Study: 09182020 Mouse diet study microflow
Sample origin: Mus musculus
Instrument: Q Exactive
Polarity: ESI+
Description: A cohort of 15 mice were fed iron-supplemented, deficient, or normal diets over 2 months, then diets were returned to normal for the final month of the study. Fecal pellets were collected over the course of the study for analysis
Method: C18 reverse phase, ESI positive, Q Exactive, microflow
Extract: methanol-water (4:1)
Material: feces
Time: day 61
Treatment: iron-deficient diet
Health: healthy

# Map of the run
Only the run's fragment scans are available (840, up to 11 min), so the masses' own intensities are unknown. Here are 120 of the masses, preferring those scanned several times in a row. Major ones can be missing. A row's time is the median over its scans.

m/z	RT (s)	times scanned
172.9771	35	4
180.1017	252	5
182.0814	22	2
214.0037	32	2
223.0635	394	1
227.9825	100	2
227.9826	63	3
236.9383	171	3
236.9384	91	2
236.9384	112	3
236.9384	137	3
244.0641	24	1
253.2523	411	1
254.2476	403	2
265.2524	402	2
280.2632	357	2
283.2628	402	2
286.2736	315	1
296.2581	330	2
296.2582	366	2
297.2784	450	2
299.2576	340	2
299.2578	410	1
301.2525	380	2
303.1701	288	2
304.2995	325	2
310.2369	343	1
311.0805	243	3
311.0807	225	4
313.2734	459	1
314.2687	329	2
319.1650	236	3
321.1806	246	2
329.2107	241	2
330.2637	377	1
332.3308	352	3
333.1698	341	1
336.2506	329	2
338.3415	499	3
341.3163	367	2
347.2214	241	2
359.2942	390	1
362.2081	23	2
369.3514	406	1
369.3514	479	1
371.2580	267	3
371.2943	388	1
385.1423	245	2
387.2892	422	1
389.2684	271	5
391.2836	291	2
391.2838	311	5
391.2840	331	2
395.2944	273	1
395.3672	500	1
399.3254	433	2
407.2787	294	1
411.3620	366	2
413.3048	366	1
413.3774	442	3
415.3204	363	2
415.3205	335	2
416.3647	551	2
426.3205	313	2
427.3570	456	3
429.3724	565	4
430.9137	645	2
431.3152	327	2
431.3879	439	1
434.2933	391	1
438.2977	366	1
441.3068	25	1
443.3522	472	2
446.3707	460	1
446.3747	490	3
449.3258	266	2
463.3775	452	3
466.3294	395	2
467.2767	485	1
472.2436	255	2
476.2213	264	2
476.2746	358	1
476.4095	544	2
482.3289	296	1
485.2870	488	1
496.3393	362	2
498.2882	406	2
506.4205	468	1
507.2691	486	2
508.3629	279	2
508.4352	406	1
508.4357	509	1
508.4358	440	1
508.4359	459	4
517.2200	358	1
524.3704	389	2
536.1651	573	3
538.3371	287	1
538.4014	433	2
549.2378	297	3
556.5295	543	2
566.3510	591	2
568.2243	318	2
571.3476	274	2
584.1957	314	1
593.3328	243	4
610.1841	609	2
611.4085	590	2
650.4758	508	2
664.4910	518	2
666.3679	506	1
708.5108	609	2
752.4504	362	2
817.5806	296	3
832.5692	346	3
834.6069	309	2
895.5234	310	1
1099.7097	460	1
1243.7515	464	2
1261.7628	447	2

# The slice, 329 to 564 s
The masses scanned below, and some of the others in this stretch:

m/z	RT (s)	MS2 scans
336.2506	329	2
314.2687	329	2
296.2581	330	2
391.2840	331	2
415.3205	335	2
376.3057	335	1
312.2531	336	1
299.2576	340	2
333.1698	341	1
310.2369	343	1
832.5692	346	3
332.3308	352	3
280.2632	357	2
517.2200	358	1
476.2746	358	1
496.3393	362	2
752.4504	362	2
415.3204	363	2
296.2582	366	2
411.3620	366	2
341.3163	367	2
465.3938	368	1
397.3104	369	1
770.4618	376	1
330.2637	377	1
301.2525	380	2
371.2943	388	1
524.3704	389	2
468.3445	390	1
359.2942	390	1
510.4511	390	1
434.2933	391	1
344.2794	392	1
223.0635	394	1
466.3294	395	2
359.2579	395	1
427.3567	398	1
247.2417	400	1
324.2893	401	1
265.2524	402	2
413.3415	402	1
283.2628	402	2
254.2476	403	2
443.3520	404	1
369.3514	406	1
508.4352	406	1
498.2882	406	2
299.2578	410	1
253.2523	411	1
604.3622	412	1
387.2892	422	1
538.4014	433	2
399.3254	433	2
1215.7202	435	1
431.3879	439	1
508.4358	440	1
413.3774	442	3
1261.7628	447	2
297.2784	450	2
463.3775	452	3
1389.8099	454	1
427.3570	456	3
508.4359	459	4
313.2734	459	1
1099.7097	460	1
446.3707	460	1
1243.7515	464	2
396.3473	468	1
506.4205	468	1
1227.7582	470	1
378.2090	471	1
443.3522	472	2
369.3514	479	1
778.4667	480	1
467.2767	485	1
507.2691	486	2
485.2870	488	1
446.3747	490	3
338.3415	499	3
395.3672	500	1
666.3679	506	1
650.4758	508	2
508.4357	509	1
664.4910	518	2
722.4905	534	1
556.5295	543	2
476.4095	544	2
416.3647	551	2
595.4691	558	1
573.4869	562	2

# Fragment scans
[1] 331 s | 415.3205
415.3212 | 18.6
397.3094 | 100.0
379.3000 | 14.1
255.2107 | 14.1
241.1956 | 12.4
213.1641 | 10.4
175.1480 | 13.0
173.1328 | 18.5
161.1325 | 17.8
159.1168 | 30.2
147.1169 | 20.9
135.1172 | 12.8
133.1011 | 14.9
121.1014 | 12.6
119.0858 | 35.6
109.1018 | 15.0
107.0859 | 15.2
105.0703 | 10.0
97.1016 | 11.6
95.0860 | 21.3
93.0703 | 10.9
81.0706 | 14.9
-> Ion formula C27H43O3+; adduct and structure open.
Peak assignments: 415.3212 C27H43O3+ precursor; 397.3094 C27H41O2+; 379.3000 C27H39O+; 255.2107 C19H27+; 241.1956 C18H25+; 213.1641 C16H21+; 175.1480 C13H19+; 173.1328 C13H17+; 161.1325 C12H17+; 159.1168 C12H15+; 147.1169 C11H15+; 135.1172 C10H15+; 133.1011 C10H13+; 121.1014 C9H13+; 119.0858 C9H11+; 109.1018 C8H13+; 107.0859 C8H11+; 105.0703 C8H9+; 97.1016 C7H13+; 95.0860 C7H11+; 93.0703 C7H9+; 81.0706 C6H9+

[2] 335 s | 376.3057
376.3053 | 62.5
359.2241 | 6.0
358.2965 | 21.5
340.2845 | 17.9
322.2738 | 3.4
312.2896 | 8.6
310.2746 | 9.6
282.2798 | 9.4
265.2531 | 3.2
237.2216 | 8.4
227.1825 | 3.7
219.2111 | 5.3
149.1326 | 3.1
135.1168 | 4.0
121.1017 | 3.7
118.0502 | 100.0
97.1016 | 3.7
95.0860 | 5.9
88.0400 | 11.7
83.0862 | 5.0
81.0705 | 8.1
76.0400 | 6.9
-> Likely formula C20H41NO5 ([M+H]+, ion C20H42NO5+). Likely class: Carboxylic acids and derivatives.
Structure candidates for C20H41NO5 [M+H]+, most likely first: CCCCCCCCCCCCCCC(O)C(O)C(CO)NCC(=O)O (in silico): 17%; something else: 83%
Peak assignments: 376.3053 C20H42NO5+ precursor; 358.2965 C20H40NO4+; 340.2845 C20H38NO3+; 312.2896 C19H38NO2+; 310.2746 C19H36NO2+; 282.2798 C18H36NO+; 118.0502 C4H8NO3+; 95.0860 C7H11+; 88.0400 C3H6NO2+; 83.0862 C6H11+; 81.0705 C6H9+; 76.0400 C2H6NO2+

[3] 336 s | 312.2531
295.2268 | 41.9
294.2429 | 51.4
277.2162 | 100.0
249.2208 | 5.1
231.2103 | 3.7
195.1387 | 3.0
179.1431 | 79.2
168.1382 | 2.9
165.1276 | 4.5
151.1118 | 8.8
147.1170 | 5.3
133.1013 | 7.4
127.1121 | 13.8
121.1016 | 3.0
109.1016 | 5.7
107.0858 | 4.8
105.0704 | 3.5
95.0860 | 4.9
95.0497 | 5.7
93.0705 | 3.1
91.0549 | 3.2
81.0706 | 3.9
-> Ion formula C18H34NO3+; adduct and structure open. Likely class: Hydroxy acids and derivatives.
Peak assignments: 295.2268 C18H31O3+; 294.2429 C18H32NO2+; 277.2162 C18H29O2+; 249.2208 C17H29O+; 179.1431 C12H19O+; 165.1276 C11H17O+; 151.1118 C10H15O+; 147.1170 C11H15+; 133.1013 C10H13+; 127.1121 C8H15O+; 109.1016 C8H13+; 107.0858 C8H11+; 95.0860 C7H11+; 95.0497 C6H7O+

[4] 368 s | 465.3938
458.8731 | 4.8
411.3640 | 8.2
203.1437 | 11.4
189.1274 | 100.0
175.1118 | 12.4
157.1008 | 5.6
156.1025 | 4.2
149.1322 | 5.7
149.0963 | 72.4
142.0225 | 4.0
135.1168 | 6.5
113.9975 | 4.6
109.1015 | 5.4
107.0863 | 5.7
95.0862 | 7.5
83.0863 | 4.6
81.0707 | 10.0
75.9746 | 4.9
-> Likely formula C29H52O4 ([M+H]+, ion C29H53O4+).
Peak assignments: 411.3640 C29H47O+; 203.1437 C14H19O+; 189.1274 C13H17O+; 175.1118 C12H15O+; 157.1008 C12H13+; 149.1322 C11H17+; 149.0963 C10H13O+; 135.1168 C10H15+; 109.1015 C8H13+; 107.0863 C8H11+; 95.0862 C7H11+; 83.0863 C6H11+; 81.0707 C6H9+

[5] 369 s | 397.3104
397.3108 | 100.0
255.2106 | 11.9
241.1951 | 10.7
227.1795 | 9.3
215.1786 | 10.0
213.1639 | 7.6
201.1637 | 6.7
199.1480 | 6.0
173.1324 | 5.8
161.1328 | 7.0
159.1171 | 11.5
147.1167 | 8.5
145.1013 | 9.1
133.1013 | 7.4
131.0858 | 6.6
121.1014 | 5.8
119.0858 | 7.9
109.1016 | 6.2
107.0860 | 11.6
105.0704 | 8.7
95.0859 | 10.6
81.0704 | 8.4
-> Ion formula C27H41O2+; adduct and structure open. Likely class: Steroids and steroid derivatives. A better scan would help confirm this.
Peak assignments: 397.3108 C27H41O2+ precursor; 255.2106 C19H27+; 241.1951 C18H25+; 227.1795 C17H23+; 213.1639 C16H21+; 201.1637 C15H21+; 199.1480 C15H19+; 173.1324 C13H17+; 161.1328 C12H17+; 159.1171 C12H15+; 147.1167 C11H15+; 145.1013 C11H13+; 133.1013 C10H13+; 131.0858 C10H11+; 121.1014 C9H13+; 119.0858 C9H11+; 109.1016 C8H13+; 107.0860 C8H11+; 105.0704 C8H9+; 95.0859 C7H11+; 81.0704 C6H9+

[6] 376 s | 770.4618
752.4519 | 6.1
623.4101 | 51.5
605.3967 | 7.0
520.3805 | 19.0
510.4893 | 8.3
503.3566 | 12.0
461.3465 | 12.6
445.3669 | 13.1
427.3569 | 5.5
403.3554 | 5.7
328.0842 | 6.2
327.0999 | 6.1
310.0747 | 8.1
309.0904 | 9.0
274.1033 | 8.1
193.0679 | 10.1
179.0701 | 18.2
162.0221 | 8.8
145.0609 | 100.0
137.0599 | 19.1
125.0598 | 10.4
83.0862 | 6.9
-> Small ions: 145.0609 C5H9N2O3+, 137.0599 C8H9O2+, 125.0598 C7H9O2+.

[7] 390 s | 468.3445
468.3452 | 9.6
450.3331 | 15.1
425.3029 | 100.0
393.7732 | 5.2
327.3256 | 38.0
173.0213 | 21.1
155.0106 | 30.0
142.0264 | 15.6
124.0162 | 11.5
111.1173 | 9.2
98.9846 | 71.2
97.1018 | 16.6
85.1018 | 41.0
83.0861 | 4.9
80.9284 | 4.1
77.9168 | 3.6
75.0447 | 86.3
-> Tentatively the lipid LPE O-18:0 (C23H50NO6P, [M+H]+).
Peak assignments: 468.3452 C23H51NO6P+ precursor; 425.3029 C21H46O6P+; 327.3256 C21H43O2+; 173.0213 C3H10O6P+; 155.0106 C3H8O5P+; 142.0264 C2H9NO4P+; 124.0162 C2H7NO3P+; 111.1173 C8H15+; 98.9846 H4O4P+; 97.1018 C7H13+; 85.1018 C6H13+; 83.0861 C6H11+; 75.0447 C3H7O2+

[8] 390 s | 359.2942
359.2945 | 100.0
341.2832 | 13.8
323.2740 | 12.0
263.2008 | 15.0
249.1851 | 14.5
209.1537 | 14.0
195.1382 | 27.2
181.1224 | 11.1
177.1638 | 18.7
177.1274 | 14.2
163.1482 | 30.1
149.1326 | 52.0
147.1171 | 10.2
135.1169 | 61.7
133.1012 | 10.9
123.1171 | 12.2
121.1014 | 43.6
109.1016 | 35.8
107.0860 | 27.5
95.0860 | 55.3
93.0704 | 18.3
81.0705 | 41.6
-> [M+H-H2O]+ of Lithocholic acid (C24H40O3); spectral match. C1(C(C)CCC(=O)O)CCC2C3CCC4CC(O)CCC4(C)C3CCC12C. Class: Steroids and steroid derivatives.
Peak assignments: 359.2945 C24H39O2+ precursor; 341.2832 C24H37O+; 323.2740 C24H35+; 263.2008 C17H27O2+; 249.1851 C16H25O2+; 209.1537 C13H21O2+; 195.1382 C12H19O2+; 181.1224 C11H17O2+; 177.1638 C13H21+; 177.1274 C12H17O+; 163.1482 C12H19+; 149.1326 C11H17+; 147.1171 C11H15+; 135.1169 C10H15+; 133.1012 C10H13+; 123.1171 C9H15+; 121.1014 C9H13+; 109.1016 C8H13+; 107.0860 C8H11+; 95.0860 C7H11+; 93.0704 C7H9+; 81.0705 C6H9+

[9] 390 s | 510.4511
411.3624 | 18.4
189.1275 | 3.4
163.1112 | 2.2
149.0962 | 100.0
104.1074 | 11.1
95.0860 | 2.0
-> The ion is best explained as C31H60NO4+.
Peak assignments: 411.3624 C29H47O+; 149.0962 C10H13O+; 104.1074 C5H14NO+

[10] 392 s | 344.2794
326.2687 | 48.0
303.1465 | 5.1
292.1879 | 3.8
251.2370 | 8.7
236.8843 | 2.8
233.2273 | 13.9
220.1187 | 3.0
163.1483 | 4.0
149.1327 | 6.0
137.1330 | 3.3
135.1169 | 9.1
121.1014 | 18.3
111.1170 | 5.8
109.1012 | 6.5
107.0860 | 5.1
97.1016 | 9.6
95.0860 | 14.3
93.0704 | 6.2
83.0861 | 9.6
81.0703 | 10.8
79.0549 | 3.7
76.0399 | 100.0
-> Ion formula C19H38NO4+; adduct and structure open. Likely class: Carboxylic acids and derivatives.
Peak assignments: 326.2687 C19H36NO3+; 251.2370 C17H31O+; 233.2273 C17H29+; 163.1483 C12H19+; 149.1327 C11H17+; 135.1169 C10H15+; 121.1014 C9H13+; 111.1170 C8H15+; 109.1012 C8H13+; 107.0860 C8H11+; 97.1016 C7H13+; 95.0860 C7H11+; 93.0704 C7H9+; 83.0861 C6H11+; 81.0703 C6H9+; 76.0399 C2H6NO2+

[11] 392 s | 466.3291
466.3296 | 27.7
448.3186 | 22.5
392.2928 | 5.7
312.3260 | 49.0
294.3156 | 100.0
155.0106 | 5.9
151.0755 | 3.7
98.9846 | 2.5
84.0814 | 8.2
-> Likely formula C23H48NO6P ([M+H]+, ion C23H49NO6P+). Likely class: Glycerophospholipids.
Peak assignments: 466.3296 C23H49NO6P+ precursor; 448.3186 C23H47NO5P+; 392.2928 C20H43NO4P+; 312.3260 C20H42NO+; 294.3156 C20H40N+; 155.0106 C3H8O5P+; 84.0814 C5H10N+

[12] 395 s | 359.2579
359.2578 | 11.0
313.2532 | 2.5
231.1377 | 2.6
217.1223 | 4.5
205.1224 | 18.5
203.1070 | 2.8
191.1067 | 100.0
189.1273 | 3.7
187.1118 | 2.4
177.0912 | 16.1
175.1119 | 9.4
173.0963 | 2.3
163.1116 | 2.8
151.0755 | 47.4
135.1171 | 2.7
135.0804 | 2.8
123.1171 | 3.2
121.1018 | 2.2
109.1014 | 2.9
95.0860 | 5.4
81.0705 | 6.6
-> Ion formula C23H35O3+; adduct and structure open.
Peak assignments: 359.2578 C23H35O3+ precursor; 217.1223 C14H17O2+; 205.1224 C13H17O2+; 191.1067 C12H15O2+; 177.0912 C11H13O2+; 175.1119 C12H15O+; 151.0755 C9H11O2+; 95.0860 C7H11+; 81.0705 C6H9+

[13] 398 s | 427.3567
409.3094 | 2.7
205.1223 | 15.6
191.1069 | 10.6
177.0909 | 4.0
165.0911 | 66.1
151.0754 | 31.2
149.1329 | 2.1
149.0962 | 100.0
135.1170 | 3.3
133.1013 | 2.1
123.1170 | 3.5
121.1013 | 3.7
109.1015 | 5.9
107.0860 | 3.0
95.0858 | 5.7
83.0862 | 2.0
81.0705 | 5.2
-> Ion formula C29H47O2+; adduct and structure open. Likely class: Prenol lipids.
Peak assignments: 205.1223 C13H17O2+; 191.1069 C12H15O2+; 177.0909 C11H13O2+; 165.0911 C10H13O2+; 151.0754 C9H11O2+; 149.0962 C10H13O+; 109.1015 C8H13+; 95.0858 C7H11+; 81.0705 C6H9+

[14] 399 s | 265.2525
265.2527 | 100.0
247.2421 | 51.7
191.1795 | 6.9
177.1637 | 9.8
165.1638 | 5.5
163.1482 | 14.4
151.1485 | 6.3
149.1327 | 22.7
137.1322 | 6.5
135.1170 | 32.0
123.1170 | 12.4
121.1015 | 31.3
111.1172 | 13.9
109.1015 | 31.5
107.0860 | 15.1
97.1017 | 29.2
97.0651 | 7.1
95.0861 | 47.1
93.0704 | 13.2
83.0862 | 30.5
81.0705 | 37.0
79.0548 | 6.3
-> Ion formula C18H33O+; adduct and structure open. Likely class: Fatty Acyls.
Peak assignments: 265.2527 C18H33O+ precursor; 247.2421 C18H31+; 191.1795 C14H23+; 177.1637 C13H21+; 165.1638 C12H21+; 163.1482 C12H19+; 151.1485 C11H19+; 149.1327 C11H17+; 137.1322 C10H17+; 135.1170 C10H15+; 123.1170 C9H15+; 121.1015 C9H13+; 111.1172 C8H15+; 109.1015 C8H13+; 107.0860 C8H11+; 97.1017 C7H13+; 97.0651 C6H9O+; 95.0861 C7H11+; 93.0704 C7H9+; 83.0862 C6H11+; 81.0705 C6H9+; 79.0548 C6H7+

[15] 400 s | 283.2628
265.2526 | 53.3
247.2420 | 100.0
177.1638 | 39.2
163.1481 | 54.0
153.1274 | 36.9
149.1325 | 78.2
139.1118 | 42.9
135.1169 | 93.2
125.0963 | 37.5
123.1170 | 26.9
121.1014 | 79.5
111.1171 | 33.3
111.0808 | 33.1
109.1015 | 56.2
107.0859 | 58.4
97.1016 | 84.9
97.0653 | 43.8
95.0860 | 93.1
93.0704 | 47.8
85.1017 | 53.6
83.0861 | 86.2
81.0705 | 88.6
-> Ion formula C18H35O2+; adduct and structure open.
Peak assignments: 265.2526 C18H33O+; 247.2420 C18H31+; 153.1274 C10H17O+; 149.1325 C11H17+; 139.1118 C9H15O+; 135.1169 C10H15+; 125.0963 C8H13O+; 123.1170 C9H15+; 121.1014 C9H13+; 111.1171 C8H15+; 111.0808 C7H11O+; 109.1015 C8H13+; 107.0859 C8H11+; 97.1016 C7H13+; 97.0653 C6H9O+; 95.0860 C7H11+; 93.0704 C7H9+; 85.1017 C6H13+; 83.0861 C6H11+; 81.0705 C6H9+

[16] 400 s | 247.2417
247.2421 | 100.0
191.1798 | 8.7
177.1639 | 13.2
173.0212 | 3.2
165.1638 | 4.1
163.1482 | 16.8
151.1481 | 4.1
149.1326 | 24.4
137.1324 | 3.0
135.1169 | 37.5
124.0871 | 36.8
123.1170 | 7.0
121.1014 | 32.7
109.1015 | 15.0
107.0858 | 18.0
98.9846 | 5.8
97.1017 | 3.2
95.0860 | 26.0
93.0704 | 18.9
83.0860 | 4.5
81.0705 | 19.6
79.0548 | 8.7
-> Ion formula C18H31+; adduct and structure open.
Peak assignments: 247.2421 C18H31+ precursor; 191.1798 C14H23+; 177.1639 C13H21+; 165.1638 C12H21+; 163.1482 C12H19+; 151.1481 C11H19+; 149.1326 C11H17+; 137.1324 C10H17+; 135.1169 C10H15+; 123.1170 C9H15+; 121.1014 C9H13+; 109.1015 C8H13+; 107.0858 C8H11+; 97.1017 C7H13+; 95.0860 C7H11+; 93.0704 C7H9+; 83.0860 C6H11+; 81.0705 C6H9+; 79.0548 C6H7+

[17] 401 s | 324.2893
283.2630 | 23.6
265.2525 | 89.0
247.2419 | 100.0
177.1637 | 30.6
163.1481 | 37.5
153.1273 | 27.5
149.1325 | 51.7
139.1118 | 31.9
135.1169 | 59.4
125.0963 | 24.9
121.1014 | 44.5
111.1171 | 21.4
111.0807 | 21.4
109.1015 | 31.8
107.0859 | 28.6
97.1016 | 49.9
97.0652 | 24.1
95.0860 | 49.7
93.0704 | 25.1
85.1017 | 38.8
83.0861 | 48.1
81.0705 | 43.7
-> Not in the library, but it fragments like FA 18:1 amide offset by +42.0106 = +C2H2O. (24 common, 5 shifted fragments) Likely C20H37NO2, observed as [M+H]+. The formula is firmer than the structure.
Peak assignments: 265.2525 C18H33O+; 247.2419 C18H31+; 177.1637 C13H21+; 163.1481 C12H19+; 153.1273 C10H17O+; 149.1325 C11H17+; 139.1118 C9H15O+; 135.1169 C10H15+; 125.0963 C8H13O+; 121.1014 C9H13+; 111.1171 C8H15+; 111.0807 C7H11O+; 109.1015 C8H13+; 107.0859 C8H11+; 97.1016 C7H13+; 97.0652 C6H9O+; 95.0860 C7H11+; 93.0704 C7H9+; 85.1017 C6H13+; 83.0861 C6H11+; 81.0705 C6H9+

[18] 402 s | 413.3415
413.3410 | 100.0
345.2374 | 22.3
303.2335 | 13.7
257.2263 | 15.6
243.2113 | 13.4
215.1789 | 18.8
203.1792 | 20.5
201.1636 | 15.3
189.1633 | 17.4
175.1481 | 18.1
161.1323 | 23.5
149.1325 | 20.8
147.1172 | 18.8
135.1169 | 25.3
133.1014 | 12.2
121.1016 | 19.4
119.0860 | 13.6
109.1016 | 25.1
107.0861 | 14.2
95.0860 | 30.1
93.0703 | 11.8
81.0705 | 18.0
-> Ion formula C28H45O2+; adduct and structure open. Likely class: Steroids and steroid derivatives.
Peak assignments: 413.3410 C28H45O2+ precursor; 257.2263 C19H29+; 243.2113 C18H27+; 215.1789 C16H23+; 203.1792 C15H23+; 201.1636 C15H21+; 189.1633 C14H21+; 175.1481 C13H19+; 161.1323 C12H17+; 149.1325 C11H17+; 147.1172 C11H15+; 135.1169 C10H15+; 133.1014 C10H13+; 121.1016 C9H13+; 119.0860 C9H11+; 109.1016 C8H13+; 107.0861 C8H11+; 95.0860 C7H11+; 93.0703 C7H9+; 81.0705 C6H9+

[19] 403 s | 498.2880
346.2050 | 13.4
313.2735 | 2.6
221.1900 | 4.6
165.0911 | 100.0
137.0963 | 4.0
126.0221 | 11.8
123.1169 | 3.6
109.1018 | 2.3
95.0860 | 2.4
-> Likely formula C26H43NO6S ([M+H]+, ion C26H44NO6S+). Likely class: Prenol lipids.
Structure candidates for C26H43NO6S [M+H]+, most likely first: Cc1c(C)c2c(c(C)c1O)CCC(C)(CCCC(C)CCCC(C)C(=O)NCCS(=O)(=O)O)O2 (in silico): 16%; something else: 84%
Peak assignments: 346.2050 C17H32NO4S+; 221.1900 C15H25O+; 165.0911 C10H13O2+; 126.0221 C2H8NO3S+

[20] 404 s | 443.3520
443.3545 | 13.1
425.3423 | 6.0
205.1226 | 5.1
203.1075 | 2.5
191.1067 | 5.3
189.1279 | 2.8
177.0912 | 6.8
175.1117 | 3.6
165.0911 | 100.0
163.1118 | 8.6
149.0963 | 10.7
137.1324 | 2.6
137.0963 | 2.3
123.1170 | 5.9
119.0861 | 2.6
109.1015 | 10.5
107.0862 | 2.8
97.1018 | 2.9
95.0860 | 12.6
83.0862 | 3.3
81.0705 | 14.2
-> Ion formula C29H47O3+; adduct and structure open. Likely class: Prenol lipids.
Peak assignments: 443.3545 C29H47O3+ precursor; 425.3423 C29H45O2+; 205.1226 C13H17O2+; 191.1067 C12H15O2+; 177.0912 C11H13O2+; 165.0911 C10H13O2+; 163.1118 C11H15O+; 149.0963 C10H13O+; 123.1170 C9H15+; 109.1015 C8H13+; 95.0860 C7H11+; 81.0705 C6H9+

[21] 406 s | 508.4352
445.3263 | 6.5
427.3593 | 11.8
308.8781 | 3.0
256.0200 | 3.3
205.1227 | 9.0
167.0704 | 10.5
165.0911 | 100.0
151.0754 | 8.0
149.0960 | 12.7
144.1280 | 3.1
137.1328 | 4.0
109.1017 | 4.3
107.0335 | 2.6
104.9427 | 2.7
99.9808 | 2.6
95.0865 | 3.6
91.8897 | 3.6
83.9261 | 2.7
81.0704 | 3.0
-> Likely formula C31H54O4 ([M+NH4]+, ion C31H58NO4+). Likely class: Prenol lipids.
Peak assignments: 205.1227 C13H17O2+; 167.0704 C9H11O3+; 165.0911 C10H13O2+; 151.0754 C9H11O2+; 149.0960 C10H13O+; 137.1328 C10H17+; 109.1017 C8H13+

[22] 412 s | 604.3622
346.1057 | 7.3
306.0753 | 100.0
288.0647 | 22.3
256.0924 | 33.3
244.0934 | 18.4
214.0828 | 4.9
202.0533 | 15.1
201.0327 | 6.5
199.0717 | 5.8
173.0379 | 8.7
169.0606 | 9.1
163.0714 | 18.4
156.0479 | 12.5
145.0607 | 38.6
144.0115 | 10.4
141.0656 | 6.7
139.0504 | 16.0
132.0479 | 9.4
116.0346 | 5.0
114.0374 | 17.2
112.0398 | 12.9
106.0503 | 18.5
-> Small ions: 169.0606 C7H9N2O3+, 145.0607 C5H9N2O3+, 141.0656 C6H9N2O2+, 139.0504 C6H7N2O2+, 112.0398 C5H6NO2+, 106.0503 C3H8NO3+.

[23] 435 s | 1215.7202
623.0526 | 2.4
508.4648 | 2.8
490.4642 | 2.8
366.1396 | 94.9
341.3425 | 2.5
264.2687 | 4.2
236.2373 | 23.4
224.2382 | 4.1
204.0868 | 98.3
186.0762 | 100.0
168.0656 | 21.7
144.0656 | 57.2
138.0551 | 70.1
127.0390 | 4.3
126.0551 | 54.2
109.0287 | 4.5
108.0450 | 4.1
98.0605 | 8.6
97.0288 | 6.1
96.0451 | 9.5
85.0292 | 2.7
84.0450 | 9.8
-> [M+H]+ of C58H106N2O24; a weak lead is GA1 t18:0/14:1, CCCCC=CCCCCCCCC(=O)NC(COC1OC(CO)C(OC2OC(CO)C(OC3OC(CO)C(O)C(OC4OC(CO)C(O)C(O)C4O)C3NC(C)=O)C(O)C2O)C(O)C1O)C(O)C(O)CCCCCCCCCCCCCC or something close to it. Likely class: Sphingolipids.
Peak assignments: 366.1396 C14H24NO10+; 264.2687 C18H34N+; 236.2373 C16H30N+; 224.2382 C15H30N+; 204.0868 C8H14NO5+; 186.0762 C8H12NO4+; 168.0656 C8H10NO3+; 144.0656 C6H10NO3+; 138.0551 C7H8NO2+; 127.0390 C6H7O3+; 126.0551 C6H8NO2+; 109.0287 C6H5O2+; 108.0450 C6H6NO+; 98.0605 C5H8NO+; 97.0288 C5H5O2+; 96.0451 C5H6NO+; 84.0450 C4H6NO+

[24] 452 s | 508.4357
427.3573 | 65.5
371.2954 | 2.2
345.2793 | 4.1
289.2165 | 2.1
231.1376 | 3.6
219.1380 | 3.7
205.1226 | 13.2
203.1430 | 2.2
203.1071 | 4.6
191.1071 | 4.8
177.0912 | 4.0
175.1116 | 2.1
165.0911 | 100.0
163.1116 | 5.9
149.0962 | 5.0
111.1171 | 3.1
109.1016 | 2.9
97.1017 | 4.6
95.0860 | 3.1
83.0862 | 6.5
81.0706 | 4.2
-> Likely formula C31H54O4 ([M+NH4]+, ion C31H58NO4+). Likely class: Prenol lipids.
Peak assignments: 427.3573 C29H47O2+; 205.1226 C13H17O2+; 203.1071 C13H15O2+; 191.1071 C12H15O2+; 177.0912 C11H13O2+; 165.0911 C10H13O2+; 163.1116 C11H15O+; 149.0962 C10H13O+; 97.1017 C7H13+; 83.0862 C6H11+; 81.0706 C6H9+

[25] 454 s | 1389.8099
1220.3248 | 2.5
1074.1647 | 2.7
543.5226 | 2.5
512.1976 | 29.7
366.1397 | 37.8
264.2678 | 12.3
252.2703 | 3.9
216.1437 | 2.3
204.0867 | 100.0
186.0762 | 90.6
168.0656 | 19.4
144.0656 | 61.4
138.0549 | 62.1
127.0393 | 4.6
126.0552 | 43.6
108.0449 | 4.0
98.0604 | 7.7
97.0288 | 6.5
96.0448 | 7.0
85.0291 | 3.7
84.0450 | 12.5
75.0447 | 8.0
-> [M+H]+ of C66H120N2O28; a weak lead is CCCCCCCCCCCCCC=CC(O)C(COC1OC(CO)C(OC2OC(CO)C(O)C(OC3OC(CO)C(O)C(OC4OC(CO)C(O)C(OC5OC(CO)C(O)C(O)C5NC(C)=O)C4O)C3O)C2O)C(O)C1O)NC(=O)CCCCCCCCCCCCCCC or something close to it. Likely class: Sphingolipids.
Peak assignments: 512.1976 C20H34NO14+; 366.1397 C14H24NO10+; 204.0867 C8H14NO5+; 186.0762 C8H12NO4+; 168.0656 C8H10NO3+; 144.0656 C6H10NO3+; 138.0549 C7H8NO2+; 127.0393 C6H7O3+; 126.0552 C6H8NO2+; 108.0449 C6H6NO+; 98.0604 C5H8NO+; 97.0288 C5H5O2+; 96.0448 C5H6NO+; 84.0450 C4H6NO+; 75.0447 C3H7O2+

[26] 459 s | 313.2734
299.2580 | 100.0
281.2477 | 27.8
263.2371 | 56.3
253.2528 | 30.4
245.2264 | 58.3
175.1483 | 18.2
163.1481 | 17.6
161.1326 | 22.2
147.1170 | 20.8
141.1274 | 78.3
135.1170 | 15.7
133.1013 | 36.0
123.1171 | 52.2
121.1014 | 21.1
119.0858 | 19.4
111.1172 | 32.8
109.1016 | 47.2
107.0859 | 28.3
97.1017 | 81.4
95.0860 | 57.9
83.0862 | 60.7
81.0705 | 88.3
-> Likely formula C19H36O3 ([M+H]+, ion C19H37O3+). Likely class: Fatty Acyls.
Structure candidates for C19H36O3 [M+H]+, most likely first: Methyl 10-oxooctadecanoate, CCCCCCCCC(=O)CCCCCCCCC(=O)OC: 17%; CCCCCCCCC1OC1CCCCCCCC(=O)OC: 3%; something else: 80%
Peak assignments: 299.2580 C18H35O3+; 281.2477 C18H33O2+; 263.2371 C18H31O+; 253.2528 C17H33O+; 245.2264 C18H29+; 163.1481 C12H19+; 161.1326 C12H17+; 147.1170 C11H15+; 141.1274 C9H17O+; 135.1170 C10H15+; 133.1013 C10H13+; 123.1171 C9H15+; 121.1014 C9H13+; 119.0858 C9H11+; 111.1172 C8H15+; 109.1016 C8H13+; 107.0859 C8H11+; 97.1017 C7H13+; 95.0860 C7H11+; 83.0862 C6H11+; 81.0705 C6H9+

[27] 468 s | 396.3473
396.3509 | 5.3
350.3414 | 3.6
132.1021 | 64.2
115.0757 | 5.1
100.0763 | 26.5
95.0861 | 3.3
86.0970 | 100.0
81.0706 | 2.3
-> Tentatively the lipid FA 18:1 amide of leucine (C24H45NO3, [M+H]+).
Peak assignments: 396.3509 C24H46NO3+ precursor; 132.1021 C6H14NO2+; 115.0757 C6H11O2+; 100.0763 C5H10NO+; 86.0970 C5H12N+

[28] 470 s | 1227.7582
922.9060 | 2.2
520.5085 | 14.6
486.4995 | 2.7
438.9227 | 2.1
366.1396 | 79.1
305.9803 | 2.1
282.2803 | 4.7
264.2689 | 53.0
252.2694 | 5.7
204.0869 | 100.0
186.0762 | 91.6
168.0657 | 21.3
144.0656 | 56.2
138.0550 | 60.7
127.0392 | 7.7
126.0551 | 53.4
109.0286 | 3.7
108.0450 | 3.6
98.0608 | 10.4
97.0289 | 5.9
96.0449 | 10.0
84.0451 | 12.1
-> [M+H]+ of C60H110N2O23; a weak lead is CCCCCCCCCCCCCC=CC(O)C(COC1OC(CO)C(OC2OC(COC3OC(CO)C(O)C(O)C3NC(C)=O)C(O)C(OC3OC(CO)C(O)C(O)C3O)C2O)C(O)C1O)NC(=O)CCCCCCCCCCCCCCC or something close to it. Likely class: Sphingolipids.
Peak assignments: 366.1396 C14H24NO10+; 282.2803 C18H36NO+; 264.2689 C18H34N+; 252.2694 C17H34N+; 204.0869 C8H14NO5+; 186.0762 C8H12NO4+; 168.0657 C8H10NO3+; 144.0656 C6H10NO3+; 138.0550 C7H8NO2+; 127.0392 C6H7O3+; 126.0551 C6H8NO2+; 98.0608 C5H8NO+; 97.0289 C5H5O2+; 96.0449 C5H6NO+; 84.0451 C4H6NO+

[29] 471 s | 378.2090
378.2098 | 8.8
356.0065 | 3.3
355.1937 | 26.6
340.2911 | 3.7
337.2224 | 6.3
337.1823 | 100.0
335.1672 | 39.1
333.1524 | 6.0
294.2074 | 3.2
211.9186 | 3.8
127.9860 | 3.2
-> Unassigned.

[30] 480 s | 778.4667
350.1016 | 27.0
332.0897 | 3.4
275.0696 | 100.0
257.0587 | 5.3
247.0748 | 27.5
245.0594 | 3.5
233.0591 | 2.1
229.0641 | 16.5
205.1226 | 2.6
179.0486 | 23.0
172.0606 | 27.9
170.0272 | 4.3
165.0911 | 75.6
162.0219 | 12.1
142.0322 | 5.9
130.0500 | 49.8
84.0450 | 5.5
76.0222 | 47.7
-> Ion formula probably C41H68N3O9S+.
Peak assignments: 257.0587 C10H13N2O4S+; 172.0606 C7H10NO4+; 170.0272 C7H8NO2S+; 165.0911 C10H13O2+; 162.0219 C5H8NO3S+; 142.0322 C6H8NOS+; 130.0500 C5H8NO3+; 84.0450 C4H6NO+; 76.0222 C2H6NS+

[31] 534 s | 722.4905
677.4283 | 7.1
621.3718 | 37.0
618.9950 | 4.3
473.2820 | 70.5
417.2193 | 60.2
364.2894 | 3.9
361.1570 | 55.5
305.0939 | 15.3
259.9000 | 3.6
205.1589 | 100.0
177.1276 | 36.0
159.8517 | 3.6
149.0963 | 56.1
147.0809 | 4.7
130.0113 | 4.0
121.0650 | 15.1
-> Small ions: 149.0963 C10H13O+, 121.0650 C8H9O+. Formula candidates: C44H69NO5P+, score 0.15.

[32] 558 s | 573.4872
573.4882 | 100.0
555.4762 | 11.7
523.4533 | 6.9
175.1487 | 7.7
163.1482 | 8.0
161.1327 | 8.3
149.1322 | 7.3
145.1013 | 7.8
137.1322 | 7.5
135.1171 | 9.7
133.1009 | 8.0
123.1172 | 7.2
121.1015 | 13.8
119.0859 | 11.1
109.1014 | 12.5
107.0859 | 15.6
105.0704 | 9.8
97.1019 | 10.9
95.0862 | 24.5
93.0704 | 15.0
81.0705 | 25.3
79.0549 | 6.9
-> Ion formula C37H65O4+; adduct and structure open.
Peak assignments: 573.4882 C37H65O4+ precursor; 555.4762 C37H63O3+; 523.4533 C36H59O2+; 175.1487 C13H19+; 163.1482 C12H19+; 161.1327 C12H17+; 149.1322 C11H17+; 145.1013 C11H13+; 137.1322 C10H17+; 135.1171 C10H15+; 133.1009 C10H13+; 123.1172 C9H15+; 121.1015 C9H13+; 119.0859 C9H11+; 109.1014 C8H13+; 107.0859 C8H11+; 105.0704 C8H9+; 97.1019 C7H13+; 95.0862 C7H11+; 93.0704 C7H9+; 81.0705 C6H9+; 79.0549 C6H7+

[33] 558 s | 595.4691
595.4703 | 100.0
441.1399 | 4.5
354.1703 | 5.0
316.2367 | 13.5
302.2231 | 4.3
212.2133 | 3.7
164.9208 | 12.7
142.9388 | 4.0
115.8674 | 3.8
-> Ion formula C37H64NaO4+; adduct and structure open. Another ion of the same compound would help confirm this.

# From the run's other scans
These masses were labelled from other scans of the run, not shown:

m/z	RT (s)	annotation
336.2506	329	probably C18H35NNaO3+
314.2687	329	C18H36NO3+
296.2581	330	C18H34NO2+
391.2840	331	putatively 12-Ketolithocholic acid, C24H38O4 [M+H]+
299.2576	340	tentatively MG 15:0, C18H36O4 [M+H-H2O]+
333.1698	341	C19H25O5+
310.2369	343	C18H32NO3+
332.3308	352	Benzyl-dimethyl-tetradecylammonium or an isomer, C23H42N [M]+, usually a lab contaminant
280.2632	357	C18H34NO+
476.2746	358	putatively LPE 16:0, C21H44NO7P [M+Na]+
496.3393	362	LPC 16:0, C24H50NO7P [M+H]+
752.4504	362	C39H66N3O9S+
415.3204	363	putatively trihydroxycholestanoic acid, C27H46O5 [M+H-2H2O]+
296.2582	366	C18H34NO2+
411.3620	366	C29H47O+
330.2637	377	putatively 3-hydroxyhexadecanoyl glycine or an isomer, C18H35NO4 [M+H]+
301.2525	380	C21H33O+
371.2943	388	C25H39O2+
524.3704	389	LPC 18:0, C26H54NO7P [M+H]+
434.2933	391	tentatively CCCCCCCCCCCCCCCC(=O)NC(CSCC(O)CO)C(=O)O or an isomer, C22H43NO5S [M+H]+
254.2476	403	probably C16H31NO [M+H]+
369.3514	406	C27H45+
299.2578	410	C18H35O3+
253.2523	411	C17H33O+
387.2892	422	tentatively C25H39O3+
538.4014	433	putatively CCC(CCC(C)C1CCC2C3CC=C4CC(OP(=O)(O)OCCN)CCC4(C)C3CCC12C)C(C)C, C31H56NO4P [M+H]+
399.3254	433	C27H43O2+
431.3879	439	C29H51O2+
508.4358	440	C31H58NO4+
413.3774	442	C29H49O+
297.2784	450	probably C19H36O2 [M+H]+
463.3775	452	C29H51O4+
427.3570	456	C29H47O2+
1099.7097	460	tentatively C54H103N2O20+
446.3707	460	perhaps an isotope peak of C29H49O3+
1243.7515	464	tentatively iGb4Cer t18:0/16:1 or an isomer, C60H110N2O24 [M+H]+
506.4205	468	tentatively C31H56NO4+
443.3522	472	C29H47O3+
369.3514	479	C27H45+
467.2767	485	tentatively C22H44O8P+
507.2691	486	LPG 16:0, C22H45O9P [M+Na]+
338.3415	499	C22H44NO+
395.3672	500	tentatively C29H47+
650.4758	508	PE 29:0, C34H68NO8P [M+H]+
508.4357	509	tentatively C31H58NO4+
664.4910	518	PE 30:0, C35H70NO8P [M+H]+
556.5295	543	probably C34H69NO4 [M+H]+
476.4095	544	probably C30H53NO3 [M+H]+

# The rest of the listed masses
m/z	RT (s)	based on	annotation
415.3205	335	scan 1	C27H43O3+
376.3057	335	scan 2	probably C20H41NO5 [M+H]+
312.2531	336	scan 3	C18H34NO3+
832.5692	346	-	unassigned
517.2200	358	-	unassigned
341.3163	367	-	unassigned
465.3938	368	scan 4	probably C29H52O4 [M+H]+
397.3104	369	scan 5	probably C27H41O2+
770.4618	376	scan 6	unassigned
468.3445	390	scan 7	tentatively LPE O-18:0, C23H50NO6P [M+H]+
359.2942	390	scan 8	putatively Lithocholic acid, C24H40O3 [M+H-H2O]+
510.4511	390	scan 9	C31H60NO4+
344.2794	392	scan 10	C19H38NO4+
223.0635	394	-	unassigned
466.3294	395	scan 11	probably C23H48NO6P [M+H]+
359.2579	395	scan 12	C23H35O3+
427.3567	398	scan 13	C29H47O2+
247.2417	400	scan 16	C18H31+
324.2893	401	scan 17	probably C20H37NO2 [M+H]+
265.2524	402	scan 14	C18H33O+
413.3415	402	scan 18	C28H45O2+
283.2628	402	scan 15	C18H35O2+
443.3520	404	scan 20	C29H47O3+
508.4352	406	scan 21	probably C31H54O4 [M+NH4]+
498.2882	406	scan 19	probably C26H43NO6S [M+H]+
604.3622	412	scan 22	unassigned
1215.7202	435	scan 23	tentatively GA1 t18:0/14:1 or an isomer, C58H106N2O24 [M+H]+
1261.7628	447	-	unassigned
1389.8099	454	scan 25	tentatively CCCCCCCCCCCCCC=CC(O)C(COC1OC(CO)C(OC2OC(CO)C(O)C(OC3OC(CO)C(O)C(OC4OC(CO)C(O)C(OC5OC(CO)C(O)C(O)C5NC(C)=O)C4O)C3O)C2O)C(O)C1O)NC(=O)CCCCCCCCCCCCCCC or an isomer, C66H120N2O28 [M+H]+
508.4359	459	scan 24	probably C31H54O4 [M+NH4]+
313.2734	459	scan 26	probably C19H36O3 [M+H]+
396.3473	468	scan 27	tentatively FA 18:1 amide of leucine, C24H45NO3 [M+H]+
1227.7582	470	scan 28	tentatively CCCCCCCCCCCCCC=CC(O)C(COC1OC(CO)C(OC2OC(COC3OC(CO)C(O)C(O)C3NC(C)=O)C(O)C(OC3OC(CO)C(O)C(O)C3O)C2O)C(O)C1O)NC(=O)CCCCCCCCCCCCCCC or an isomer, C60H110N2O23 [M+H]+
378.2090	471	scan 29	unassigned
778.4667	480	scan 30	tentatively C41H68N3O9S+
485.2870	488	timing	probably [M+H]+ of the molecule that gives 507.2691 (LPG 16:0)
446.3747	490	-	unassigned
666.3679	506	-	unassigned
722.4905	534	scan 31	unassigned
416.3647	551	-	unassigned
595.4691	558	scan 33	probably C37H64NaO4+
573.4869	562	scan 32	C37H65O4+

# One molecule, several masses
- At 486 s, 2 masses probably come from one molecule, LPG 16:0 (C22H45O9P): 507.2691 [M+Na]+ and 485.2870 [M+H]+.